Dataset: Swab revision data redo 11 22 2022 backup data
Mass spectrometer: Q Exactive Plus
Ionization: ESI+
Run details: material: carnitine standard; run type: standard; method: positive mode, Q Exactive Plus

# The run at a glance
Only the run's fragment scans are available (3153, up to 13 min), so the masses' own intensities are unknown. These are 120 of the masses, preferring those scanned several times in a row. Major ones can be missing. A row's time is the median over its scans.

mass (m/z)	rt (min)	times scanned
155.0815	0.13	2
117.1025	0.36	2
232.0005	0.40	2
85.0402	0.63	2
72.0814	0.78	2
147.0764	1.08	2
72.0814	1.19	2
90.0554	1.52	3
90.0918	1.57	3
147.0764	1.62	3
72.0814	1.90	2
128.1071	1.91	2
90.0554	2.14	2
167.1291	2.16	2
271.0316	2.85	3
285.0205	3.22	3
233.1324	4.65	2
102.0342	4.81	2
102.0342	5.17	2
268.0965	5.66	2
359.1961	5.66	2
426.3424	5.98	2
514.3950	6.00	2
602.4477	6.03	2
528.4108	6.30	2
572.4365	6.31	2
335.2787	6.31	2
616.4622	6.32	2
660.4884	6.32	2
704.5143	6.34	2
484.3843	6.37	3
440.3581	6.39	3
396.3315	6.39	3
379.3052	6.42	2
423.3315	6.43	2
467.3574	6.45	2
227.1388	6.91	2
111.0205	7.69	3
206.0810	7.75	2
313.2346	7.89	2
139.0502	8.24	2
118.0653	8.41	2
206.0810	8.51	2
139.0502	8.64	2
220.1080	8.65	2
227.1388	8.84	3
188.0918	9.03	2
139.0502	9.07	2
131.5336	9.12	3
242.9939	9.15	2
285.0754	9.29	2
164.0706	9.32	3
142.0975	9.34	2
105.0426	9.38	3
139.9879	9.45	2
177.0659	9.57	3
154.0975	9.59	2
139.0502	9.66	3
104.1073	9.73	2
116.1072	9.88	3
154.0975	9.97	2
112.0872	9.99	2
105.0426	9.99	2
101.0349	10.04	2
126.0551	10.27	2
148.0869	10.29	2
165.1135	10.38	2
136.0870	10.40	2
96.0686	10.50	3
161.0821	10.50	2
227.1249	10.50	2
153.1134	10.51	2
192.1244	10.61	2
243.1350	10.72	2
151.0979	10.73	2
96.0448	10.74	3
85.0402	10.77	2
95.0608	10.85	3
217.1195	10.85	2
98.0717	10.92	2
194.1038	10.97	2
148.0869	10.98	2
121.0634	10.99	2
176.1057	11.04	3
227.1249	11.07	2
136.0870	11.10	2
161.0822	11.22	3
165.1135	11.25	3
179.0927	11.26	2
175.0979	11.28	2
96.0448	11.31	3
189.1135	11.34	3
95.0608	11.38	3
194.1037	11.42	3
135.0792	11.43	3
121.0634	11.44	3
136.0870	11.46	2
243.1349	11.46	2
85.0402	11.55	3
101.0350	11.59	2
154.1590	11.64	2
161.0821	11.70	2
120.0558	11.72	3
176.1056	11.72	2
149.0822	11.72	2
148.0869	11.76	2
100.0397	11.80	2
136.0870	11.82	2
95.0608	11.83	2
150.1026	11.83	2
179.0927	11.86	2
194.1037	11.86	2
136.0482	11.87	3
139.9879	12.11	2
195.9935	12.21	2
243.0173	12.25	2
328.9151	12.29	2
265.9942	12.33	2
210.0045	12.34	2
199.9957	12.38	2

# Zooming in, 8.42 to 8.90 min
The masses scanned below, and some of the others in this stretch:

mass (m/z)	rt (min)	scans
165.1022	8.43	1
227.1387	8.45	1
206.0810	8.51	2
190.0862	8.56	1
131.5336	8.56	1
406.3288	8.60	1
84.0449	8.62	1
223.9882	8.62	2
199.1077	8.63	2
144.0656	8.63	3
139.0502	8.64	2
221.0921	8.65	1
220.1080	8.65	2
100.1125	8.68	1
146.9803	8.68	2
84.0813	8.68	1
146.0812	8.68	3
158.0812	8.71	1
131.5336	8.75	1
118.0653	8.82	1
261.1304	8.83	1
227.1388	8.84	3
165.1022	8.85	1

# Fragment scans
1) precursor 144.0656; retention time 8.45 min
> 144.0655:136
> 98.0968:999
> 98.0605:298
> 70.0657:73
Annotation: C6H10NO3+; most likely C6H9NO3 as [M+H]+. No structure assigned.

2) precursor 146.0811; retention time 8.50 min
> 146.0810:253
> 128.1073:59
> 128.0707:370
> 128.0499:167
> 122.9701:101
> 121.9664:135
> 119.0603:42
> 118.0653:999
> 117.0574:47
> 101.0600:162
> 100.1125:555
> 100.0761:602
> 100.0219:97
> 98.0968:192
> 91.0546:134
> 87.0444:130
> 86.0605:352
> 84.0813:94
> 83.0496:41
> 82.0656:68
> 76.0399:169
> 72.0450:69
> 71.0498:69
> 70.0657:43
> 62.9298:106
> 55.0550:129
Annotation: C6H12NO3+; most likely C6H11NO3 as [M+H]+. No structure assigned.

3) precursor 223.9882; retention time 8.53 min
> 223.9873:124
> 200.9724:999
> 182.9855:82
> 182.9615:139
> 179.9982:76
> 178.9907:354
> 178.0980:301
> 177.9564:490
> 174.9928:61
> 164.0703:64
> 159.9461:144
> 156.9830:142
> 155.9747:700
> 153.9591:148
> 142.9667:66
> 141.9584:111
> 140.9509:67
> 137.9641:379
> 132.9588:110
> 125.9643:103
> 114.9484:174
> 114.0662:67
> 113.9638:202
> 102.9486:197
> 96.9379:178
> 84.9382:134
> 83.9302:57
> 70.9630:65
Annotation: Likely inorganic or metal-containing ion. Confidence 0.80.

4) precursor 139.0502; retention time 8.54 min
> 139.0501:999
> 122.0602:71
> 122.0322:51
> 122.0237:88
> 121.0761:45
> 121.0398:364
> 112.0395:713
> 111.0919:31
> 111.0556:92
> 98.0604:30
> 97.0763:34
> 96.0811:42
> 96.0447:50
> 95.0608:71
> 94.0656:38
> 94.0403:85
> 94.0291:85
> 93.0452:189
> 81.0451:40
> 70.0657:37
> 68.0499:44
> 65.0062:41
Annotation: C6H7N2O2+; most likely C6H6N2O2 as [M+H]+. No structure assigned. Confidence 0.78.
Possible structures for C6H6N2O2 [M+H]+ (probability): 2-aminonicotinic acid, Nc1ncccc1C(=O)O, p=0.15; 6-aminonicotinic acid, Nc1ccc(C(=O)O)cn1, p=0.04; something else, p=0.81
Annotated peaks: m/z 68.0499 C4H6N+ (loss of C2HNO2); m/z 81.0451 C4H5N2+ (loss of C2H2O2); m/z 93.0452 C5H5N2+ (loss of CH2O2); m/z 94.0291 C5H4NO+ (loss of CH3NO); m/z 95.0608 C5H7N2+ (loss of CO2); m/z 96.0447 C5H6NO+ (loss of HNCO); m/z 111.0556 C5H7N2O+ (loss of CO); m/z 112.0395 C5H6NO2+ (loss of HCN); m/z 121.0398 C6H5N2O+ (loss of H2O); m/z 122.0237 C6H4NO2+ (loss of NH3); m/z 139.0501 precursor

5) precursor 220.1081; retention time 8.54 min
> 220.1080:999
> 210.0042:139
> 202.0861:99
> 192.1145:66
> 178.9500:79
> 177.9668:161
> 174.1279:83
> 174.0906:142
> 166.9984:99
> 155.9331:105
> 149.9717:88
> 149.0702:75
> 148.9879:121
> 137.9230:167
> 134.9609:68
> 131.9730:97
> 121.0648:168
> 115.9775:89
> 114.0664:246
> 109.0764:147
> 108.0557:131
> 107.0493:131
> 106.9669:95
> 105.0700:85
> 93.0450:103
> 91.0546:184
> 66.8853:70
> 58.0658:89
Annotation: Tentative composition C11H14N3O2+.

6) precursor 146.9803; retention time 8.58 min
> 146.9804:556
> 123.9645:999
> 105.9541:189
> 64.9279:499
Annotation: Likely inorganic or metal-containing ion. Confidence 0.80.

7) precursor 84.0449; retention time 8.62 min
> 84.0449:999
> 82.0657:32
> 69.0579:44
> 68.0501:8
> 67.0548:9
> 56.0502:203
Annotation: C4H6NO+; most likely C4H5NO as [M+H]+. No structure assigned. Confidence 0.79.
Annotated peaks: m/z 56.0502 C3H6N+ (loss of CO); m/z 84.0449 precursor

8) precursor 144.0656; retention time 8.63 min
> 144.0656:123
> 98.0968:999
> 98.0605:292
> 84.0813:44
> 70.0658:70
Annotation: C6H10NO3+; most likely C6H9NO3 as [M+H]+. No structure assigned.

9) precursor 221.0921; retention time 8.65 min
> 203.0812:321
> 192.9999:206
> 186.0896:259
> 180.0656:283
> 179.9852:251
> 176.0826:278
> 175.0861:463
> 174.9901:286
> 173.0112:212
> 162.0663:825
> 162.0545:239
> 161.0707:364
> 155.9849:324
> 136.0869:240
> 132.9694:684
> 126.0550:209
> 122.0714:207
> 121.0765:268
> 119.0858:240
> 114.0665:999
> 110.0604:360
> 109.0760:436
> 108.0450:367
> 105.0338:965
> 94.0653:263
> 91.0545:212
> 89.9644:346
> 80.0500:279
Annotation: C11H13N2O3+; most likely C11H12N2O3 as [M+H]+. No structure assigned.

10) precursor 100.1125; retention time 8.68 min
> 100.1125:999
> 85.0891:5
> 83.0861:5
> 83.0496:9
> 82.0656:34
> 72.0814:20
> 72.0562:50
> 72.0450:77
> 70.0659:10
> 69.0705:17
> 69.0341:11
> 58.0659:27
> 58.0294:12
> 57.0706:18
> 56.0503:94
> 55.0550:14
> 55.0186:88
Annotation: Tentative composition C6H14N+.

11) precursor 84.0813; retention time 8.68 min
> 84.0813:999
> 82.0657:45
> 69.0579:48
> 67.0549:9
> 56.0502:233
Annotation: C5H10N+; most likely C5H9N as [M+H]+. No structure assigned. Confidence 0.73.
Possible structures for C5H9N [M+H]+ (probability): Pentanenitrile, CCCCC#N, p=0.13; N-ethylcyclopropen-1-amine, CCNC1=CC1, p=0.04; something else, p=0.83
Annotated peaks: m/z 56.0502 C3H6N+ (loss of C2H4); m/z 67.0549 C5H7+ (loss of NH3); m/z 84.0813 precursor

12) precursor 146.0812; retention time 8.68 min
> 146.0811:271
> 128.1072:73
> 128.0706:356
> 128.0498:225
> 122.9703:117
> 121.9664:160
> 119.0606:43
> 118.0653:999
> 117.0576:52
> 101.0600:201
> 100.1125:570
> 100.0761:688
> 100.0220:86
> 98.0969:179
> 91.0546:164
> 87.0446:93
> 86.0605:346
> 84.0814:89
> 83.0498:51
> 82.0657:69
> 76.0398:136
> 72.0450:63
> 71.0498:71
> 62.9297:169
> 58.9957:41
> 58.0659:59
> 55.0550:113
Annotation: C6H12NO3+; most likely C6H11NO3 as [M+H]+. No structure assigned.

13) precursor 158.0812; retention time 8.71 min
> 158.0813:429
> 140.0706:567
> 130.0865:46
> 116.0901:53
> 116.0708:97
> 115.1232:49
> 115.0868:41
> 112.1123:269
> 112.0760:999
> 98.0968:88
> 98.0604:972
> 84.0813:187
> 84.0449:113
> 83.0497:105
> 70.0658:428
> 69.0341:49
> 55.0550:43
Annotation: Composition C7H12NO3+; not identified further. Confidence 1.00.
Annotated peaks: m/z 55.0550 C4H7+; m/z 69.0341 C4H5O+ (loss of C3H7NO2); m/z 70.0658 C4H8N+ (loss of C3H4O3); m/z 83.0497 C5H7O+ (loss of C2H5NO2); m/z 84.0449 C4H6NO+ (loss of C3H6O2); m/z 84.0813 C5H10N+ (loss of C2H2O3); m/z 98.0604 C5H8NO+ (loss of C2H4O2); m/z 112.0760 C6H10NO+ (loss of CH2O2); m/z 116.0708 C5H10NO2+ (loss of C2H2O); m/z 130.0865 C6H12NO2+ (loss of CO); m/z 140.0706 C7H10NO2+ (loss of H2O); m/z 158.0813 precursor

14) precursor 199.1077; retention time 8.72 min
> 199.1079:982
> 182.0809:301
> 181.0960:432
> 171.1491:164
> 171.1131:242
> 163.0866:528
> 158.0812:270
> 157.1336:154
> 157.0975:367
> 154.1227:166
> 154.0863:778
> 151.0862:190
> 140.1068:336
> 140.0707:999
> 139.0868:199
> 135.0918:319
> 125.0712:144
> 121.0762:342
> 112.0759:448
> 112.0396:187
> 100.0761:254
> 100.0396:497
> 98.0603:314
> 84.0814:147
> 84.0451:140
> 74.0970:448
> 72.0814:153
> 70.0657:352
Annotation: Composition C9H15N2O3+; not identified further. Confidence 0.99.
Annotated peaks: m/z 70.0657 C4H8N+; m/z 72.0814 C4H10N+; m/z 74.0970 C4H12N+; m/z 84.0451 C4H6NO+; m/z 84.0814 C5H10N+; m/z 98.0603 C5H8NO+; m/z 100.0396 C4H6NO2+ (loss of C5H9NO); m/z 100.0761 C5H10NO+ (loss of C4H5NO2); m/z 112.0396 C5H6NO2+ (loss of C4H9NO); m/z 112.0759 C6H10NO+ (loss of C3H5NO2); m/z 121.0762 C7H9N2+ (loss of C2H6O3); m/z 125.0712 C6H9N2O+ (loss of C3H6O2); m/z 135.0918 C8H11N2+ (loss of CH2O2 + H2O); m/z 139.0868 C7H11N2O+ (loss of C2H4O2); m/z 140.0707 C7H10NO2+ (loss of C2H5NO); m/z 140.1068 C8H14NO+ (loss of CHNO2); m/z 151.0862 C8H11N2O+ (loss of CH4O2); m/z 154.0863 C8H12NO2+ (loss of CH3NO); m/z 157.0975 C7H13N2O2+ (loss of C2H2O); m/z 158.0812 C7H12NO3+ (loss of C2H3N); m/z 163.0866 C9H11N2O+ (loss of 2 H2O); m/z 171.1131 C8H15N2O2+ (loss of CO); m/z 182.0809 C9H12NO3+ (loss of NH3); m/z 199.1079 precursor

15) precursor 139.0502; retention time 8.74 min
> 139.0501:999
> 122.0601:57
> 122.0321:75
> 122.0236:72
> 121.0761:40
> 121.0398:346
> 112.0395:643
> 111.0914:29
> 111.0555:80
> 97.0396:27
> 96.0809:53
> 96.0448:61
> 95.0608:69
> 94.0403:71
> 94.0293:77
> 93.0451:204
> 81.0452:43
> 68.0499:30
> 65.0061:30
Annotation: C6H7N2O2+; most likely C6H6N2O2 as [M+H]+. No structure assigned. Confidence 0.78.
Possible structures for C6H6N2O2 [M+H]+ (probability): 2-aminonicotinic acid, Nc1ncccc1C(=O)O, p=0.15; 6-aminonicotinic acid, Nc1ccc(C(=O)O)cn1, p=0.04; something else, p=0.81
Annotated peaks: m/z 68.0499 C4H6N+ (loss of C2HNO2); m/z 81.0452 C4H5N2+ (loss of C2H2O2); m/z 93.0451 C5H5N2+ (loss of CH2O2); m/z 94.0293 C5H4NO+ (loss of CH3NO); m/z 95.0608 C5H7N2+ (loss of CO2); m/z 96.0448 C5H6NO+ (loss of HNCO); m/z 97.0396 C4H5N2O+ (loss of C2H2O); m/z 111.0555 C5H7N2O+ (loss of CO); m/z 112.0395 C5H6NO2+ (loss of HCN); m/z 121.0398 C6H5N2O+ (loss of H2O); m/z 122.0236 C6H4NO2+ (loss of NH3); m/z 139.0501 precursor

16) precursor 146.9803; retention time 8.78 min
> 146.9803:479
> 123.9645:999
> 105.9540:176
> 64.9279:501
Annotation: Likely inorganic or metal-containing ion. Confidence 0.80.

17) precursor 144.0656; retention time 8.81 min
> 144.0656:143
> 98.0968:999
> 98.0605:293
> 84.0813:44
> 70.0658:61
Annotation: C6H10NO3+; most likely C6H9NO3 as [M+H]+. No structure assigned.

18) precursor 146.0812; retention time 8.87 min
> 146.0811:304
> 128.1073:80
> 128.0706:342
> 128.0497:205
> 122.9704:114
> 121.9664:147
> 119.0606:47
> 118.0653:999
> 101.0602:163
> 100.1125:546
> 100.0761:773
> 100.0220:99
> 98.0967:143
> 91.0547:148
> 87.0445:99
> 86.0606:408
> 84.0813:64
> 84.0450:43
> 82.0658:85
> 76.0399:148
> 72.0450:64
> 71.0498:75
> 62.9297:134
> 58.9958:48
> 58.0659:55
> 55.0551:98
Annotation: C6H12NO3+; most likely C6H11NO3 as [M+H]+. No structure assigned.

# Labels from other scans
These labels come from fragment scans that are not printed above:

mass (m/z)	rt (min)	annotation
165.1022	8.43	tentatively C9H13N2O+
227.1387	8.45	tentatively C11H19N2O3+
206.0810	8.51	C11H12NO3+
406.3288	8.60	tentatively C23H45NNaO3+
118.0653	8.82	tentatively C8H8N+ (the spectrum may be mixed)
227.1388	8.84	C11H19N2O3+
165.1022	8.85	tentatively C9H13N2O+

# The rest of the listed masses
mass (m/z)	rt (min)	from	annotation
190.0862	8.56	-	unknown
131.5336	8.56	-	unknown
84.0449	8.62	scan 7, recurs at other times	probably C4H5NO [M+H]+ (perhaps background, or a peak's tail)
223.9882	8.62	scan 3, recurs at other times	probably an inorganic or metal-containing ion (perhaps background, or a peak's tail)
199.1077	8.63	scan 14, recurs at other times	C9H15N2O3+ (perhaps background, or a peak's tail)
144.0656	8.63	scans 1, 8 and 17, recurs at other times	probably C6H9NO3 [M+H]+ (perhaps background, or a peak's tail)
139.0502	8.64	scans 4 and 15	probably C6H6N2O2 [M+H]+
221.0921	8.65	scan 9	probably C11H12N2O3 [M+H]+
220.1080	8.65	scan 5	tentatively C11H14N3O2+
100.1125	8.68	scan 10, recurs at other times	tentatively C6H14N+ (perhaps background, or a peak's tail)
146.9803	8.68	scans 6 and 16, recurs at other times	probably an inorganic or metal-containing ion (perhaps background, or a peak's tail)
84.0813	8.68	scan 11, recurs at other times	probably C5H9N [M+H]+ (perhaps background, or a peak's tail)
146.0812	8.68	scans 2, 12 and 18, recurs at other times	probably C6H11NO3 [M+H]+ (perhaps background, or a peak's tail)
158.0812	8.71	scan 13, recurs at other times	C7H12NO3+ (perhaps background, or a peak's tail)
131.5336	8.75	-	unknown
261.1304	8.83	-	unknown